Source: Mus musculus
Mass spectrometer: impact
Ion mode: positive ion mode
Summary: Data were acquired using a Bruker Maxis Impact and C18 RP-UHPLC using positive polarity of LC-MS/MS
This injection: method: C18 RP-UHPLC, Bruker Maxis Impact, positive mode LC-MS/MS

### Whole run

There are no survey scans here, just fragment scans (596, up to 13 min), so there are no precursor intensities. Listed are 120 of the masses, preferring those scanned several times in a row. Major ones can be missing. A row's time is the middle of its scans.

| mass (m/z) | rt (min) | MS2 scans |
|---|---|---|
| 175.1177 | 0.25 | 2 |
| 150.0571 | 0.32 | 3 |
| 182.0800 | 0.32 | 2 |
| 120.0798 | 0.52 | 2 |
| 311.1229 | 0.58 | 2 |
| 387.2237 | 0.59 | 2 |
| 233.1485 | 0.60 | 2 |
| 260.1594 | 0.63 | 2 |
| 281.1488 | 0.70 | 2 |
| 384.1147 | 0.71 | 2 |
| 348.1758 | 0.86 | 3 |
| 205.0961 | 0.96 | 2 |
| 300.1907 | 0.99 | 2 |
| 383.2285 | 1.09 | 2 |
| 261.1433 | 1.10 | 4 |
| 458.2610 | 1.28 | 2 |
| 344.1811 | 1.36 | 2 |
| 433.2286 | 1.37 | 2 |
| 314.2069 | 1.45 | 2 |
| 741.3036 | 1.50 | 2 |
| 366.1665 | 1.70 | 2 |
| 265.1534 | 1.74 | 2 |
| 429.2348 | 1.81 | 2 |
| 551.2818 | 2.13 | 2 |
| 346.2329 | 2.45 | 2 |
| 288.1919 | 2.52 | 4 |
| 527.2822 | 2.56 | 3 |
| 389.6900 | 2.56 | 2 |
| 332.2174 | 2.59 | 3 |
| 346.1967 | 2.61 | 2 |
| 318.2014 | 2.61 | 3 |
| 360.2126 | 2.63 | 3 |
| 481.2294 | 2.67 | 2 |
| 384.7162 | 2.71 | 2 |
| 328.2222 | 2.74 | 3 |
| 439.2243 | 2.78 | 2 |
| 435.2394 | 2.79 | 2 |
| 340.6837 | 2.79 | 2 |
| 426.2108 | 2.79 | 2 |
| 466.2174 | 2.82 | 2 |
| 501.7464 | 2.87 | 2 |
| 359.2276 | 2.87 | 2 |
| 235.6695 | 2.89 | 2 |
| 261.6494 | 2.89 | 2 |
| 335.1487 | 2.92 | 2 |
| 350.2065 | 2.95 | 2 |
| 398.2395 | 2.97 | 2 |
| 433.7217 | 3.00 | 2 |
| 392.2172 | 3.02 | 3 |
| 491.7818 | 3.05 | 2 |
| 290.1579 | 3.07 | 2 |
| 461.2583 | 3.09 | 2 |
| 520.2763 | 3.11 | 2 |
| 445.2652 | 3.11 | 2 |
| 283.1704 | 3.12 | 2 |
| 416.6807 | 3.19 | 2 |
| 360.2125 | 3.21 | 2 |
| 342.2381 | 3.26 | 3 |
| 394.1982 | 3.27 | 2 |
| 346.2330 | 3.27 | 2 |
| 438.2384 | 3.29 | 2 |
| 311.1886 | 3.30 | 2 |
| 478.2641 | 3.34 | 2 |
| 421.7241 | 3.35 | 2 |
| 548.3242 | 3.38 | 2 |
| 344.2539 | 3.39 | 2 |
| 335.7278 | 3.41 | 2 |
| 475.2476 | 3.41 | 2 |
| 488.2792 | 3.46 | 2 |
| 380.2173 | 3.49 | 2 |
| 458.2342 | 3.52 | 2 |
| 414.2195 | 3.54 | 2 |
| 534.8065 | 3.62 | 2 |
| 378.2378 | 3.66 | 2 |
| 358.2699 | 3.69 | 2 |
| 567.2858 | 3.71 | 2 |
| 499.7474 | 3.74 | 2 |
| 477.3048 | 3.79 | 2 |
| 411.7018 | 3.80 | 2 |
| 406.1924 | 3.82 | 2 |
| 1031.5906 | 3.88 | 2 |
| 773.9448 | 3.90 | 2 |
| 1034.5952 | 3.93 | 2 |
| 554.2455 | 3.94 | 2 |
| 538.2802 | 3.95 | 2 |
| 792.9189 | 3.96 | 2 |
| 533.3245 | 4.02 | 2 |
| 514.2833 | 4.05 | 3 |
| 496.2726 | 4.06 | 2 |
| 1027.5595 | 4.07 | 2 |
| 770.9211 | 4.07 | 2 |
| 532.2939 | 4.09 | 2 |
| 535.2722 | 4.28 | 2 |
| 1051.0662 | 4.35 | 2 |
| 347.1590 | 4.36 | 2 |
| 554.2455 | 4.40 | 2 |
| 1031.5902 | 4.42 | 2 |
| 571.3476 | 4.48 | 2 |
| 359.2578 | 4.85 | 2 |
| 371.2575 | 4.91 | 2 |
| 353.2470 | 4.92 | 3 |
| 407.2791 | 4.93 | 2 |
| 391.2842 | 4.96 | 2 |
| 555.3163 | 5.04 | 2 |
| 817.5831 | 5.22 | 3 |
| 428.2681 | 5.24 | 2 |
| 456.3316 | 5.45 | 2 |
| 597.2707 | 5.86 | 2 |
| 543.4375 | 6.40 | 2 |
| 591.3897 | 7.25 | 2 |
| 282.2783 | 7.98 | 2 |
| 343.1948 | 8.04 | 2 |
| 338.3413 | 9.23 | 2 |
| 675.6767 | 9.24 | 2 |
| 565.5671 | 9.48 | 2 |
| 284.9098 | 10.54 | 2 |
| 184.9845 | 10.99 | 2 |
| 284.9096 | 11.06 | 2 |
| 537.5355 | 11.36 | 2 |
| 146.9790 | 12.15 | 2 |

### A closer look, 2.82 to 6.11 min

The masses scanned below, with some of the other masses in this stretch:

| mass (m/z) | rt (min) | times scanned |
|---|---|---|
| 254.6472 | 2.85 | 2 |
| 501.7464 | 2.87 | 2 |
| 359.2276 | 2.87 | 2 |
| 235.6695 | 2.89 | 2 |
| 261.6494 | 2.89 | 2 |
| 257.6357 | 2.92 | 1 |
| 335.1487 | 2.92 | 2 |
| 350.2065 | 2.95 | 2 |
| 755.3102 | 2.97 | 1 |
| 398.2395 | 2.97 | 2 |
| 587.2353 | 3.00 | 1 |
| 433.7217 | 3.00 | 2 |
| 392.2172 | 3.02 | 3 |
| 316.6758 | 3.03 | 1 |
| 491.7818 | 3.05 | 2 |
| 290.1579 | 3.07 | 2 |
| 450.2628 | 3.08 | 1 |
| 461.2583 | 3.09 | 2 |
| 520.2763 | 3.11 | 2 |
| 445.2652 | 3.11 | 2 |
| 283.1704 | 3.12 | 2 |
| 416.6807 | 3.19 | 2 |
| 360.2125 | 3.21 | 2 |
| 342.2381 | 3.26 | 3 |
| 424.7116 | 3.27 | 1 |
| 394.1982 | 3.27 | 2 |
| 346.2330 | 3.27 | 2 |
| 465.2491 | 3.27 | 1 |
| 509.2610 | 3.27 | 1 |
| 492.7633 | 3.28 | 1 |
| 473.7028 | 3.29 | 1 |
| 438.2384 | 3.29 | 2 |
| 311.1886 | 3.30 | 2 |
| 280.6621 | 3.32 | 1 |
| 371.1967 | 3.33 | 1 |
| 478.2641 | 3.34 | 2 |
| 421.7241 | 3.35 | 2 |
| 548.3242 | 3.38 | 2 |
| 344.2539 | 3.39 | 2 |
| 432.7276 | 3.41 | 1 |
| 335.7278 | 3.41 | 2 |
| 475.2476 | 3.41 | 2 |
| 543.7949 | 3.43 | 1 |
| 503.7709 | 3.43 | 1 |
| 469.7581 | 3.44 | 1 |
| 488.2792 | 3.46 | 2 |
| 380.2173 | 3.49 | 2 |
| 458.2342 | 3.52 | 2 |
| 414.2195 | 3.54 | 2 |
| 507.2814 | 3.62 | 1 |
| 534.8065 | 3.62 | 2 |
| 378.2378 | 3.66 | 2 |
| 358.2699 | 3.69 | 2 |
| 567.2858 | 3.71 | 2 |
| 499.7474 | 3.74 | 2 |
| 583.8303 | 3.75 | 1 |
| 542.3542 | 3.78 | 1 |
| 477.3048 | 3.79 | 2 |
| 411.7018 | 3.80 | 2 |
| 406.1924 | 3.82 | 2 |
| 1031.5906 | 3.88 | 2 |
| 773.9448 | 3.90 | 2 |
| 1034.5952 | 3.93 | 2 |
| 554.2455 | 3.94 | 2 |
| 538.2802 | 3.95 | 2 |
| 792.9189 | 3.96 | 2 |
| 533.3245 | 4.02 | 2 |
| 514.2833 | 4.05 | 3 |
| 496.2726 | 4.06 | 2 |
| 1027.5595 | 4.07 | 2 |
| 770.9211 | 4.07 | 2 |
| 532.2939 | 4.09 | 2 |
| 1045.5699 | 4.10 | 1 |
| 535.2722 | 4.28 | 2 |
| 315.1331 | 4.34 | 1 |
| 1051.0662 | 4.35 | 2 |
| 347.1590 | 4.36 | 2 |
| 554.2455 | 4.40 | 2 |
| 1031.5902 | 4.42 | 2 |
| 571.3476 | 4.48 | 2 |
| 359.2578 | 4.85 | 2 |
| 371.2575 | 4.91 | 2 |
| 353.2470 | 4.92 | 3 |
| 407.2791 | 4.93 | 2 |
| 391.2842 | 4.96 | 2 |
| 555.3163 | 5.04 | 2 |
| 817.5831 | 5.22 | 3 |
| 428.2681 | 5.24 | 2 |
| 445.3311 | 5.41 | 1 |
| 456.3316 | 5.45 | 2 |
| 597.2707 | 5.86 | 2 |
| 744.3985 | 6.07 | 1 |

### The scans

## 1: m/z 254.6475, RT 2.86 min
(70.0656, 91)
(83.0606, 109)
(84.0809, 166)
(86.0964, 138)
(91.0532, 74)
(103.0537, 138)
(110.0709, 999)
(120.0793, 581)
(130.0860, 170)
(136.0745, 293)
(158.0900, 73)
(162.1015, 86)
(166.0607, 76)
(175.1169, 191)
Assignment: Not annotated.

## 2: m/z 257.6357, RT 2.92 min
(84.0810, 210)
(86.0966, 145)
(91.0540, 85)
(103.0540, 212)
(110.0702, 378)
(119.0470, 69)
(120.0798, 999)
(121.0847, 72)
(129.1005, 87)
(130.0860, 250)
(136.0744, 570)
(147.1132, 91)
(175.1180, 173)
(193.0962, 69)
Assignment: Not annotated.

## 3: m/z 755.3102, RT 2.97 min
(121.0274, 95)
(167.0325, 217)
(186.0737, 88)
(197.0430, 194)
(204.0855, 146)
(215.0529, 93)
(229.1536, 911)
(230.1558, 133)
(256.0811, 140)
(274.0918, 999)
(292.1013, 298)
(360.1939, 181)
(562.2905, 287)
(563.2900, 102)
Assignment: Unknown.

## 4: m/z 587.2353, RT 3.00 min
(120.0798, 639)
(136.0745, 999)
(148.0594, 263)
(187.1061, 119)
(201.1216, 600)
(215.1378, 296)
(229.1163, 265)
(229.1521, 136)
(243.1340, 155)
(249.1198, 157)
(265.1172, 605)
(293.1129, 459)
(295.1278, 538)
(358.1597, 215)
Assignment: Likely formula C28H34N4O10 ([M+H]+, ion C28H35N4O10+).
Peaks: m/z 136.0745 C8H10NO+; m/z 148.0594 C5H10NO4+; m/z 187.1061 C8H15N2O3+; m/z 201.1216 C9H17N2O3+; m/z 215.1378 C10H19N2O3+; m/z 229.1163 C10H17N2O4+; m/z 229.1521 C11H21N2O3+; m/z 243.1340 C14H17N3O+•; m/z 265.1172 C13H17N2O4+; m/z 293.1129 C17H15N3O2+•; m/z 295.1278 C14H19N2O5+
Structure candidates for C28H34N4O10 [M+H]+, most likely first: NC(Cc1ccc(O)cc1)C(=O)NC(CCC(=O)O)C(=O)NC(Cc1ccccc1)C(=O)NC(CCC(=O)O)C(=O)O (in silico) 21%; other 79%

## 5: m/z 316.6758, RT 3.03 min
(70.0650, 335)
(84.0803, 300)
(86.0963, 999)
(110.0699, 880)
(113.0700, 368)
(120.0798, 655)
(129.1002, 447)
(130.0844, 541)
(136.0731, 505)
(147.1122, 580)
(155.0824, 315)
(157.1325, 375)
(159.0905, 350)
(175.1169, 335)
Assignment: Small ions: 113.0700 C5H9N2O+, 110.0699 C5H8N3+, 86.0963 C5H12N+, 84.0803 C5H10N+, 70.0650 C4H8N+. Possible markers: 110.0699 (histidine immonium), 86.0963 (leucine or isoleucine immonium), 84.0803 (lysine or pipecolate immonium).

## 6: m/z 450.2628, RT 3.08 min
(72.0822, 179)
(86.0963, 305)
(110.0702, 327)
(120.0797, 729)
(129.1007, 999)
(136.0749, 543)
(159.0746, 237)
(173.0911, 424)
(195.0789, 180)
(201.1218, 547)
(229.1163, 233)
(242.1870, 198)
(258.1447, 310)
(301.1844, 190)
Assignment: Small ions: 173.0911 C7H13N2O3+, 136.0749 C8H10NO+, 110.0702 C5H8N3+, 86.0963 C5H12N+. Possible markers: 136.0749 (tyrosine immonium), 110.0702 (histidine immonium), 86.0963 (leucine or isoleucine immonium).

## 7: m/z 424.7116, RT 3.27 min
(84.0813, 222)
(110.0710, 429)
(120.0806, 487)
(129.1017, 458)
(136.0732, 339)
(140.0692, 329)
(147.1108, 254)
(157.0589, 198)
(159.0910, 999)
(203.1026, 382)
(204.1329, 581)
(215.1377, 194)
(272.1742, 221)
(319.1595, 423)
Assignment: Small ions: 159.0910 C10H11N2+, 129.1017 C6H13N2O+. Possible markers: 159.0910 (tryptophan immonium).

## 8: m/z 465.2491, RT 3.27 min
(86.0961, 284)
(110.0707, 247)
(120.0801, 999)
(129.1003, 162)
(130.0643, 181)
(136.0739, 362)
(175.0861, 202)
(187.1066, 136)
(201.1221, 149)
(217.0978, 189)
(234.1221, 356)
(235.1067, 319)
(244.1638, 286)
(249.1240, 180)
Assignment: Small ions: 130.0643 C9H8N+, 110.0707 C5H8N3+, 86.0961 C5H12N+. Possible markers: 130.0643 (indole methylene), 110.0707 (histidine immonium), 86.0961 (leucine or isoleucine immonium).

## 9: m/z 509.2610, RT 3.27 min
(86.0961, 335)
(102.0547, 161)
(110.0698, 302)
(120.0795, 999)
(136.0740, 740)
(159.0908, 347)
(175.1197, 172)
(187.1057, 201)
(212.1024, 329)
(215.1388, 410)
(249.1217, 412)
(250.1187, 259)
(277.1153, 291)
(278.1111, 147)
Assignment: Ion formula probably C24H37N4O8+. This ion alone may not settle the call.
Peaks: m/z 86.0961 C5H12N+; m/z 102.0547 C4H8NO2+; m/z 110.0698 C5H8N3+; m/z 136.0740 C8H10NO+; m/z 159.0908 C10H11N2+; m/z 187.1057 C8H15N2O3+; m/z 212.1024 C9H14N3O3+; m/z 249.1217 C13H17N2O3+; m/z 277.1153 C14H17N2O4+; m/z 278.1111 C13H16N3O4+

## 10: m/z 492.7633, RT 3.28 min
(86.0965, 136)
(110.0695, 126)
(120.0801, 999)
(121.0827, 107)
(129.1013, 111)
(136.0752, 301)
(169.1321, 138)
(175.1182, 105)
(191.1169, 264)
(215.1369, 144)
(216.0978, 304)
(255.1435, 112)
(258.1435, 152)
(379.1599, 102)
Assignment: Small ions: 136.0752 C8H10NO+, 129.1013 C6H13N2O+, 86.0965 C5H12N+. Possible markers: 136.0752 (tyrosine immonium).

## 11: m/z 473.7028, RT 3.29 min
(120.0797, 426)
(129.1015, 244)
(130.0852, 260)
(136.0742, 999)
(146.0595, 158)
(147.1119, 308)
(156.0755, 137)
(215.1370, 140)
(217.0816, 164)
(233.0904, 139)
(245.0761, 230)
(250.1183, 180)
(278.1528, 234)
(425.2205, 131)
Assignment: Small ions: 156.0755 C6H10N3O2+, 147.1119 C6H15N2O2+, 130.0852 C6H12NO2+, 129.1015 C6H13N2O+.

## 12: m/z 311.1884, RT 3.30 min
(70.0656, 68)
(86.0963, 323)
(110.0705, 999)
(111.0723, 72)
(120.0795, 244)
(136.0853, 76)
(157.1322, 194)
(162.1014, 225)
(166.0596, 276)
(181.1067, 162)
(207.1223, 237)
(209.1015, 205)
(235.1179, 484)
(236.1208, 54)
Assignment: Small ions: 162.1014 C9H12N3+, 136.0853 C7H10N3+, 110.0705 C5H8N3+, 86.0963 C5H12N+. Possible markers: 110.0705 (histidine immonium), 86.0963 (leucine or isoleucine immonium).

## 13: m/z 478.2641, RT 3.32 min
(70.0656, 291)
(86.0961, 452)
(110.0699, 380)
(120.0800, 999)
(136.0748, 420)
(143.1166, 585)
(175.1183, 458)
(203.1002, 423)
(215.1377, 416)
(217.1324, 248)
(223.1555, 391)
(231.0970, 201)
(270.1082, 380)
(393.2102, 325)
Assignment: Small ions: 136.0748 C8H10NO+, 110.0699 C5H8N3+, 86.0961 C5H12N+. Possible markers: 136.0748 (tyrosine immonium), 110.0699 (histidine immonium), 86.0961 (leucine or isoleucine immonium).

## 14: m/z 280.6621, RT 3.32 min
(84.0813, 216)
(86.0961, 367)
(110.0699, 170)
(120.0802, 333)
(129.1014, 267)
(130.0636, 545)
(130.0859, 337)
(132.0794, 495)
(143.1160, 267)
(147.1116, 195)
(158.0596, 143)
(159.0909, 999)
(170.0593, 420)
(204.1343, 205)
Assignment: Unassigned.

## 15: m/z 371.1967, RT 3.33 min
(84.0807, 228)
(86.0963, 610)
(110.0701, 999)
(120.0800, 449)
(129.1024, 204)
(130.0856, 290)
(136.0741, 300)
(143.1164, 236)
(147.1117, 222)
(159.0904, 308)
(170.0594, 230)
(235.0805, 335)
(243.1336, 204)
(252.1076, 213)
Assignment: Small ions: 159.0904 C10H11N2+, 147.1117 C6H15N2O2+, 130.0856 C6H12NO2+, 110.0701 C5H8N3+, 86.0963 C5H12N+, 84.0807 C5H10N+. Possible markers: 159.0904 (tryptophan immonium), 110.0701 (histidine immonium), 86.0963 (leucine or isoleucine immonium).

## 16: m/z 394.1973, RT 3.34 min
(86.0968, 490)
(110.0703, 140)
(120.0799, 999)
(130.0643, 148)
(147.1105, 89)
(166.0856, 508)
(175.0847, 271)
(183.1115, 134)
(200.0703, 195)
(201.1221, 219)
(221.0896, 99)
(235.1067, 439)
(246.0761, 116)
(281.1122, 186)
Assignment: Likely formula C19H27N3O6 ([M+H]+, ion C19H28N3O6+).
Peaks: m/z 86.0968 C5H12N+; m/z 110.0703 C5H8N3+; m/z 130.0643 C9H8N+; m/z 166.0856 C9H12NO2+; m/z 175.0847 C10H11N2O+; m/z 183.1115 C9H15N2O2+; m/z 201.1221 C9H17N2O3+; m/z 221.0896 C11H13N2O3+; m/z 235.1067 C12H15N2O3+; m/z 246.0761 C16H10N2O+•; m/z 281.1122 C13H17N2O5+

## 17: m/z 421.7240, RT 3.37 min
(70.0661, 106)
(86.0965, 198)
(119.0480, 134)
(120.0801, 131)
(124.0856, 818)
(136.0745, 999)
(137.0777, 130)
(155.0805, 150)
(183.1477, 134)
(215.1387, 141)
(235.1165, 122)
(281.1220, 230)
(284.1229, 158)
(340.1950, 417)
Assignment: Small ions: 155.0805 C7H11N2O2+, 124.0856 C6H10N3+, 86.0965 C5H12N+. Possible markers: 86.0965 (leucine or isoleucine immonium).

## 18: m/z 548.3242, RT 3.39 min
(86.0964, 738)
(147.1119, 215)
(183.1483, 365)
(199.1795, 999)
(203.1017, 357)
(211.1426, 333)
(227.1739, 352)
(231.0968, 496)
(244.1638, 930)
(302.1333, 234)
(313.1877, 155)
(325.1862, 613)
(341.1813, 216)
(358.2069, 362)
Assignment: Ion formula probably C27H50NO8S+. This spectrum alone may not be enough to confirm it. Much of the strong signal is not assigned to this ion.

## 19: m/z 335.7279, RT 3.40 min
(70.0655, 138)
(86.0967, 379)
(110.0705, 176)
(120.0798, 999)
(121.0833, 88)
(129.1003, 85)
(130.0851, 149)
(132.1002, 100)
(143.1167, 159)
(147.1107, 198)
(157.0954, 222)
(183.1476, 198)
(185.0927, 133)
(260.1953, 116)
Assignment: Small ions: 110.0705 C5H8N3+. Possible markers: 110.0705 (histidine immonium).

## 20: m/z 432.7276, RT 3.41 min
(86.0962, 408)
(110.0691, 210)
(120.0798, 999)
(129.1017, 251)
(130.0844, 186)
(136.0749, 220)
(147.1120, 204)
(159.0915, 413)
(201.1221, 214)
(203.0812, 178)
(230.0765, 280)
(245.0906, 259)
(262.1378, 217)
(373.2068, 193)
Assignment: Small ions: 147.1120 C6H15N2O2+, 136.0749 C8H10NO+, 129.1017 C6H13N2O+, 86.0962 C5H12N+. Possible markers: 136.0749 (tyrosine immonium), 86.0962 (leucine or isoleucine immonium).

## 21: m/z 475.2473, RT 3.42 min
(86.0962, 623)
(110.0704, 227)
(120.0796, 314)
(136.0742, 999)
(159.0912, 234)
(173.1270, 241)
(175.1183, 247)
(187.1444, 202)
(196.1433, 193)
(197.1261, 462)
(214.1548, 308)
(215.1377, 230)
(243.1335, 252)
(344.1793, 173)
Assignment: Small ions: 159.0912 C10H11N2+, 110.0704 C5H8N3+, 86.0962 C5H12N+. Possible markers: 159.0912 (tryptophan immonium), 110.0704 (histidine immonium), 86.0962 (leucine or isoleucine immonium).

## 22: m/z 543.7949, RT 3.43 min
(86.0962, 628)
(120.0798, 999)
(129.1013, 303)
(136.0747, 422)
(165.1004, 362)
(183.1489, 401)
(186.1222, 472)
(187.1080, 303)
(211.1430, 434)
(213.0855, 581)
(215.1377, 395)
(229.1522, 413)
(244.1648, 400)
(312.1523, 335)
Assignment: Small ions: 136.0747 C8H10NO+, 129.1013 C6H13N2O+, 86.0962 C5H12N+. Possible markers: 136.0747 (tyrosine immonium), 86.0962 (leucine or isoleucine immonium).

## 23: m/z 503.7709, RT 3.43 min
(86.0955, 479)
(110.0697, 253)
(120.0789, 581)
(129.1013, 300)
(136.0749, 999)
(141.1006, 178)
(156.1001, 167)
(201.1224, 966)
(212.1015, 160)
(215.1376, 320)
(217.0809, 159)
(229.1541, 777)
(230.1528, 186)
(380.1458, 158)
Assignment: Small ions: 136.0749 C8H10NO+, 129.1013 C6H13N2O+, 86.0955 C5H12N+. Possible markers: 136.0749 (tyrosine immonium), 86.0955 (leucine or isoleucine immonium).

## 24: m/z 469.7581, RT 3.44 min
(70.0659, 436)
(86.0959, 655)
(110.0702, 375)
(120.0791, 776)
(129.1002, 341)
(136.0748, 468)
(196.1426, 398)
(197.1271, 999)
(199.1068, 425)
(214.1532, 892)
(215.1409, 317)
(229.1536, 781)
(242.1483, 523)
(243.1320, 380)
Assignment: Small ions: 136.0748 C8H10NO+, 110.0702 C5H8N3+, 86.0959 C5H12N+. Possible markers: 136.0748 (tyrosine immonium), 110.0702 (histidine immonium), 86.0959 (leucine or isoleucine immonium).

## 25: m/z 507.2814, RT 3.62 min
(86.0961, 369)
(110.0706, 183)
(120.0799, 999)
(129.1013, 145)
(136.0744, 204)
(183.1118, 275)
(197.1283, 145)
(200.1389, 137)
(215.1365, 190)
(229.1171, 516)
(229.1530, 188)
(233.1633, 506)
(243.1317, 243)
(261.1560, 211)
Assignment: Likely formula C25H38N4O7 ([M+H]+, ion C25H39N4O7+). Likely class: Polypeptides.
Peaks: m/z 86.0961 C5H12N+; m/z 110.0706 C5H8N3+; m/z 129.1013 C6H13N2O+; m/z 136.0744 C8H10NO+; m/z 183.1118 C9H15N2O2+; m/z 229.1171 C10H17N2O4+; m/z 229.1530 C11H21N2O3+; m/z 233.1633 C14H21N2O+; m/z 243.1317 C11H19N2O4+
Structure candidates for C25H38N4O7 [M+H]+, most likely first: CC(C)CC(NC(=O)C(N)Cc1ccccc1)C(=O)NC(CCC(=O)O)C(=O)NC(C(=O)O)C(C)C (in silico) 7%; CCC(C)C(NC(=O)C(N)Cc1ccccc1)C(=O)NC(CCC(=O)O)C(=O)NC(C(=O)O)C(C)C (in silico) 4%; other 89%

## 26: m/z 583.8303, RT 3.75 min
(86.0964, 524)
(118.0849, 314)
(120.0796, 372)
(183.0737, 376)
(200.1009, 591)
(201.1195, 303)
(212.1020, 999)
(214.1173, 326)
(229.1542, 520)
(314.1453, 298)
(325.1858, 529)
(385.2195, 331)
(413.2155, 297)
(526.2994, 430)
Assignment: Small ions: 118.0849 C5H12NO2+, 86.0964 C5H12N+. Possible markers: 86.0964 (leucine or isoleucine immonium).

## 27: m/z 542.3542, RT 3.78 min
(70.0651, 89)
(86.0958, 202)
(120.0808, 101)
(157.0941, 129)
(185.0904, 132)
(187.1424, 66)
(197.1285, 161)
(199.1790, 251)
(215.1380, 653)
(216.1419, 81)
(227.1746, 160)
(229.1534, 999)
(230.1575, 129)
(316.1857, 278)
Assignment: Likely formula C26H47N5O7 ([M+H]+, ion C26H48N5O7+). Likely class: Polypeptides.
Peaks: m/z 70.0651 C4H8N+; m/z 86.0958 C5H12N+; m/z 185.0904 C8H13N2O3+; m/z 187.1424 C9H19N2O2+; m/z 199.1790 C11H23N2O+; m/z 215.1380 C10H19N2O3+; m/z 227.1746 C12H23N2O2+; m/z 229.1534 C11H21N2O3+

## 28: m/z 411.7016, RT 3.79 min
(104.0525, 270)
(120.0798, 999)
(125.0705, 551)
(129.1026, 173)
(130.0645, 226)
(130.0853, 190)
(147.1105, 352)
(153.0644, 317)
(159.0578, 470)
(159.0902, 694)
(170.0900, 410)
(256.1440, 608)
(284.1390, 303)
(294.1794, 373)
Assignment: Small ions: 159.0902 C10H11N2+, 130.0853 C6H12NO2+, 130.0645 C9H8N+, 125.0705 C6H9N2O+. Possible markers: 159.0902 (tryptophan immonium), 130.0645 (indole methylene).

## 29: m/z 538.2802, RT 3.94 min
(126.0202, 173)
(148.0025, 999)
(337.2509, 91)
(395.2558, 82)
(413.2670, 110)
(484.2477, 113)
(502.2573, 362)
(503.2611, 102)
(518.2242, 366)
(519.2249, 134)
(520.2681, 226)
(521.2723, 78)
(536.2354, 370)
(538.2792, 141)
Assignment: The ion is C26H45NNaO7S+. Likely class: Steroids and steroid derivatives.
Peaks: m/z 126.0202 C2H8NO3S+; m/z 395.2558 C21H40NaO3S+; m/z 413.2670 C21H42NaO4S+; m/z 520.2681 C26H43NNaO6S+; m/z 538.2792 C26H45NNaO7S+ (precursor)

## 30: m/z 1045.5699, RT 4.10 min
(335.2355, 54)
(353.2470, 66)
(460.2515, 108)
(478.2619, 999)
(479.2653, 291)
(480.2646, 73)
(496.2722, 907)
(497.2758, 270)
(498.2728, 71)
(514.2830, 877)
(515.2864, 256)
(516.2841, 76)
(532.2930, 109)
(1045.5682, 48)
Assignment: The ion is C52H89N2O15S2+. This ion alone may not settle the call.
Peaks: m/z 353.2470 C21H37O2S+; m/z 1045.5682 C52H89N2O15S2+ (precursor)

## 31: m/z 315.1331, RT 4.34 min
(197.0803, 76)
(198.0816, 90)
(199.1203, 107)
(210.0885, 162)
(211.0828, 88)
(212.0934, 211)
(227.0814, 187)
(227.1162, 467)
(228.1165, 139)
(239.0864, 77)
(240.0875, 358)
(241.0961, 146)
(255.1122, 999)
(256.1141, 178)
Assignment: Likely formula C17H18N2O4 ([M+H]+, ion C17H19N2O4+).
Peaks: m/z 197.0803 C10H13O4+; m/z 212.0934 C13H12N2O+•; m/z 227.1162 C14H15N2O+; m/z 240.0875 C14H12N2O2+•; m/z 241.0961 C14H13N2O2+; m/z 255.1122 C15H15N2O2+

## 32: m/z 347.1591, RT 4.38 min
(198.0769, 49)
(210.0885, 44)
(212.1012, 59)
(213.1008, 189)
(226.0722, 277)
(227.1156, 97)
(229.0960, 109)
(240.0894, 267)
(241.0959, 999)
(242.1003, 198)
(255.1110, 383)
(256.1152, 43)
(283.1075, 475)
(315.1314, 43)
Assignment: Likely formula C18H22N2O5 ([M+H]+, ion C18H23N2O5+).
Peaks: m/z 213.1008 C13H13N2O+; m/z 226.0722 C13H10N2O2+•; m/z 227.1156 C14H15N2O+; m/z 229.0960 C13H13N2O2+; m/z 241.0959 C14H13N2O2+; m/z 255.1110 C15H15N2O2+; m/z 315.1314 C17H19N2O4+

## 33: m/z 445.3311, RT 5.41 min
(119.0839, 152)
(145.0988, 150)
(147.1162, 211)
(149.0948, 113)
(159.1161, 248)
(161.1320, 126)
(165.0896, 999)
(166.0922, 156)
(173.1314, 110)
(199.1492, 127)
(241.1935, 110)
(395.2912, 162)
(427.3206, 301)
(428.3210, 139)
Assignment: The ion is C28H45O4+.
Peaks: m/z 119.0839 C9H11+; m/z 147.1162 C11H15+; m/z 149.0948 C10H13O+; m/z 159.1161 C12H15+; m/z 161.1320 C12H17+; m/z 165.0896 C10H13O2+; m/z 173.1314 C13H17+; m/z 241.1935 C18H25+; m/z 395.2912 C27H39O2+
Structure candidates for C28H48O6 [M+H-2H2O]+, most likely first: COC(=O)C(CO)CCCC(C)C1CCC2C3C(O)CC4CC(O)CCC4(C)C3CC(O)C12C 19%; other 81%

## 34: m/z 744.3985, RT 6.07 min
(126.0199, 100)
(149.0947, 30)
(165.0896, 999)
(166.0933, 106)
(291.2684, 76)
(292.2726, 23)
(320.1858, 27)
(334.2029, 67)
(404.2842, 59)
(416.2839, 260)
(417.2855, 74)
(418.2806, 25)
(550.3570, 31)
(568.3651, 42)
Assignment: The ion is C37H62NO12S+.
Peaks: m/z 165.0896 C10H13O2+; m/z 334.2029 C16H32NO4S+

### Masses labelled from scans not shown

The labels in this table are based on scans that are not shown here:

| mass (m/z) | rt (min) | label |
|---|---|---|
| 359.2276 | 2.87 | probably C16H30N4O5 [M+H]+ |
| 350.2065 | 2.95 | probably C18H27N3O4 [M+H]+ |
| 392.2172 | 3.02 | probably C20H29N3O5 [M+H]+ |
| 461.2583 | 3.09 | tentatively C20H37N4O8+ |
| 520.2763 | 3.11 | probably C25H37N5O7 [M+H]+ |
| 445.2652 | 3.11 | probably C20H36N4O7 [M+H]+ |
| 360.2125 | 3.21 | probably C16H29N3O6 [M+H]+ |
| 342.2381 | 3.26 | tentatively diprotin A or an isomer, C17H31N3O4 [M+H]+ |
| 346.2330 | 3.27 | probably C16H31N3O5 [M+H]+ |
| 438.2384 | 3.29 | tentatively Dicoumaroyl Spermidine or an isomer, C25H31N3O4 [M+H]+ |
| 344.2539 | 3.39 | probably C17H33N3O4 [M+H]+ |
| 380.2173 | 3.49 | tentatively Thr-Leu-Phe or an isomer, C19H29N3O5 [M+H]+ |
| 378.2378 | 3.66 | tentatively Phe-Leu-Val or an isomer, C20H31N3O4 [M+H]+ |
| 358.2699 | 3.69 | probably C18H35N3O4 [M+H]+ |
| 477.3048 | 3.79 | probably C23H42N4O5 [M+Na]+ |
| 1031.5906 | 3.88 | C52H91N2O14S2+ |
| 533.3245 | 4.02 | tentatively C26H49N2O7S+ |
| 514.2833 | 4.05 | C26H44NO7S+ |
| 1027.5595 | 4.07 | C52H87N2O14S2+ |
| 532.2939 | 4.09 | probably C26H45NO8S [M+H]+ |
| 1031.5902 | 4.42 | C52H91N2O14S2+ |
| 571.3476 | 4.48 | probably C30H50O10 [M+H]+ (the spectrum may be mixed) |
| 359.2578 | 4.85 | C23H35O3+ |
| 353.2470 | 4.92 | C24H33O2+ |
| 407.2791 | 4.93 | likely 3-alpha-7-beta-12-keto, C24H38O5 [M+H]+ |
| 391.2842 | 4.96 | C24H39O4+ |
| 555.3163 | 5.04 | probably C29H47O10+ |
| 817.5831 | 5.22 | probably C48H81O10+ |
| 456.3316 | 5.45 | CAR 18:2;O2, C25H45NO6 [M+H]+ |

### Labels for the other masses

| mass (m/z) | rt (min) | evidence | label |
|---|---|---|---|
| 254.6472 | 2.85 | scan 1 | no label |
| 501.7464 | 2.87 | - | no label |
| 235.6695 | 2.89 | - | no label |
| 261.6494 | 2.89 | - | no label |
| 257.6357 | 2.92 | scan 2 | no label |
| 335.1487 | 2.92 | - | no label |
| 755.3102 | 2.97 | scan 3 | no label |
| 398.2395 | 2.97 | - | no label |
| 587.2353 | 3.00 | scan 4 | probably C28H34N4O10 [M+H]+ |
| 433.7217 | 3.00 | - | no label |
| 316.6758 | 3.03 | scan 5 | no label |
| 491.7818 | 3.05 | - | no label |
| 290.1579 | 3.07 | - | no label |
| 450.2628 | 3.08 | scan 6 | no label |
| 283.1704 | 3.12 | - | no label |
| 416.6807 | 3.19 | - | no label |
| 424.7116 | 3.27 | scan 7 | no label |
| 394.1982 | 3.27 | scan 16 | probably C19H27N3O6 [M+H]+ |
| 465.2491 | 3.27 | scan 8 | no label |
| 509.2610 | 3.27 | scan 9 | tentatively C24H37N4O8+ |
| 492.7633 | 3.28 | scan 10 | no label |
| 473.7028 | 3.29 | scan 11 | no label |
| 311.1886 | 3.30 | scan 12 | no label |
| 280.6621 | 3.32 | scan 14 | no label |
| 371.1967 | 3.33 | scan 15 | no label |
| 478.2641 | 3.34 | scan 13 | no label |
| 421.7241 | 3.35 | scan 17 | no label |
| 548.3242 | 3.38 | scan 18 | tentatively C27H50NO8S+ (the spectrum may be mixed) |
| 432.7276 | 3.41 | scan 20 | no label |
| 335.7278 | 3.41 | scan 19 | no label |
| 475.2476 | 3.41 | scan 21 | no label |
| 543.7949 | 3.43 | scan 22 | no label |
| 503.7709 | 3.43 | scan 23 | no label |
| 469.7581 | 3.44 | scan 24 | no label |
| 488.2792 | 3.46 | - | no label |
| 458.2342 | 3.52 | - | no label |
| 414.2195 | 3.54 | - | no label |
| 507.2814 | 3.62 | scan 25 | probably C25H38N4O7 [M+H]+ |
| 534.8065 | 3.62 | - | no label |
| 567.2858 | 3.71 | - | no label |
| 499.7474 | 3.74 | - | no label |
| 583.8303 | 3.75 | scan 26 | no label |
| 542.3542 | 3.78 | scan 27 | probably C26H47N5O7 [M+H]+ |
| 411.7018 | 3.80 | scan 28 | no label |
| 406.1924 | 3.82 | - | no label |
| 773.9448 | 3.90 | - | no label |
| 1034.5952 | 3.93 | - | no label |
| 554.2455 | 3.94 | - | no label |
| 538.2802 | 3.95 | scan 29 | C26H45NNaO7S+ |
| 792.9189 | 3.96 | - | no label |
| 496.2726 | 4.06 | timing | probably [M+H-2H2O]+ of the molecule that gives 532.2939 (C26H45NO8S) |
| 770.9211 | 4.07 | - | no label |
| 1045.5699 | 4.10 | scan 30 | probably C52H89N2O15S2+ |
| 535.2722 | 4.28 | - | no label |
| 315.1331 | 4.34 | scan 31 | probably C17H18N2O4 [M+H]+ |
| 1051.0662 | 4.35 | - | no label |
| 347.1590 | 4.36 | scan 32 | probably C18H22N2O5 [M+H]+ |
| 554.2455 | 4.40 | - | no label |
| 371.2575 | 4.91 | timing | probably [M+H-2H2O]+ of the molecule that gives 407.2791 (likely 3-alpha-7-beta-12-keto) |
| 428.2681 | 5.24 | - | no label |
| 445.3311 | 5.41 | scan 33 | C28H45O4+ |
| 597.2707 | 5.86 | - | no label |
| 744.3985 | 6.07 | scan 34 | C37H62NO12S+ |

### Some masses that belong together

- At 4.09 min, 2 masses probably come from one molecule, C26H45NO8S: 532.2939 [M+H]+ and 496.2726 [M+H-2H2O]+.
- At 4.93 min, 2 masses probably come from one molecule, likely 3-alpha-7-beta-12-keto (C24H38O5): 407.2791 [M+H]+ and 371.2575 [M+H-2H2O]+.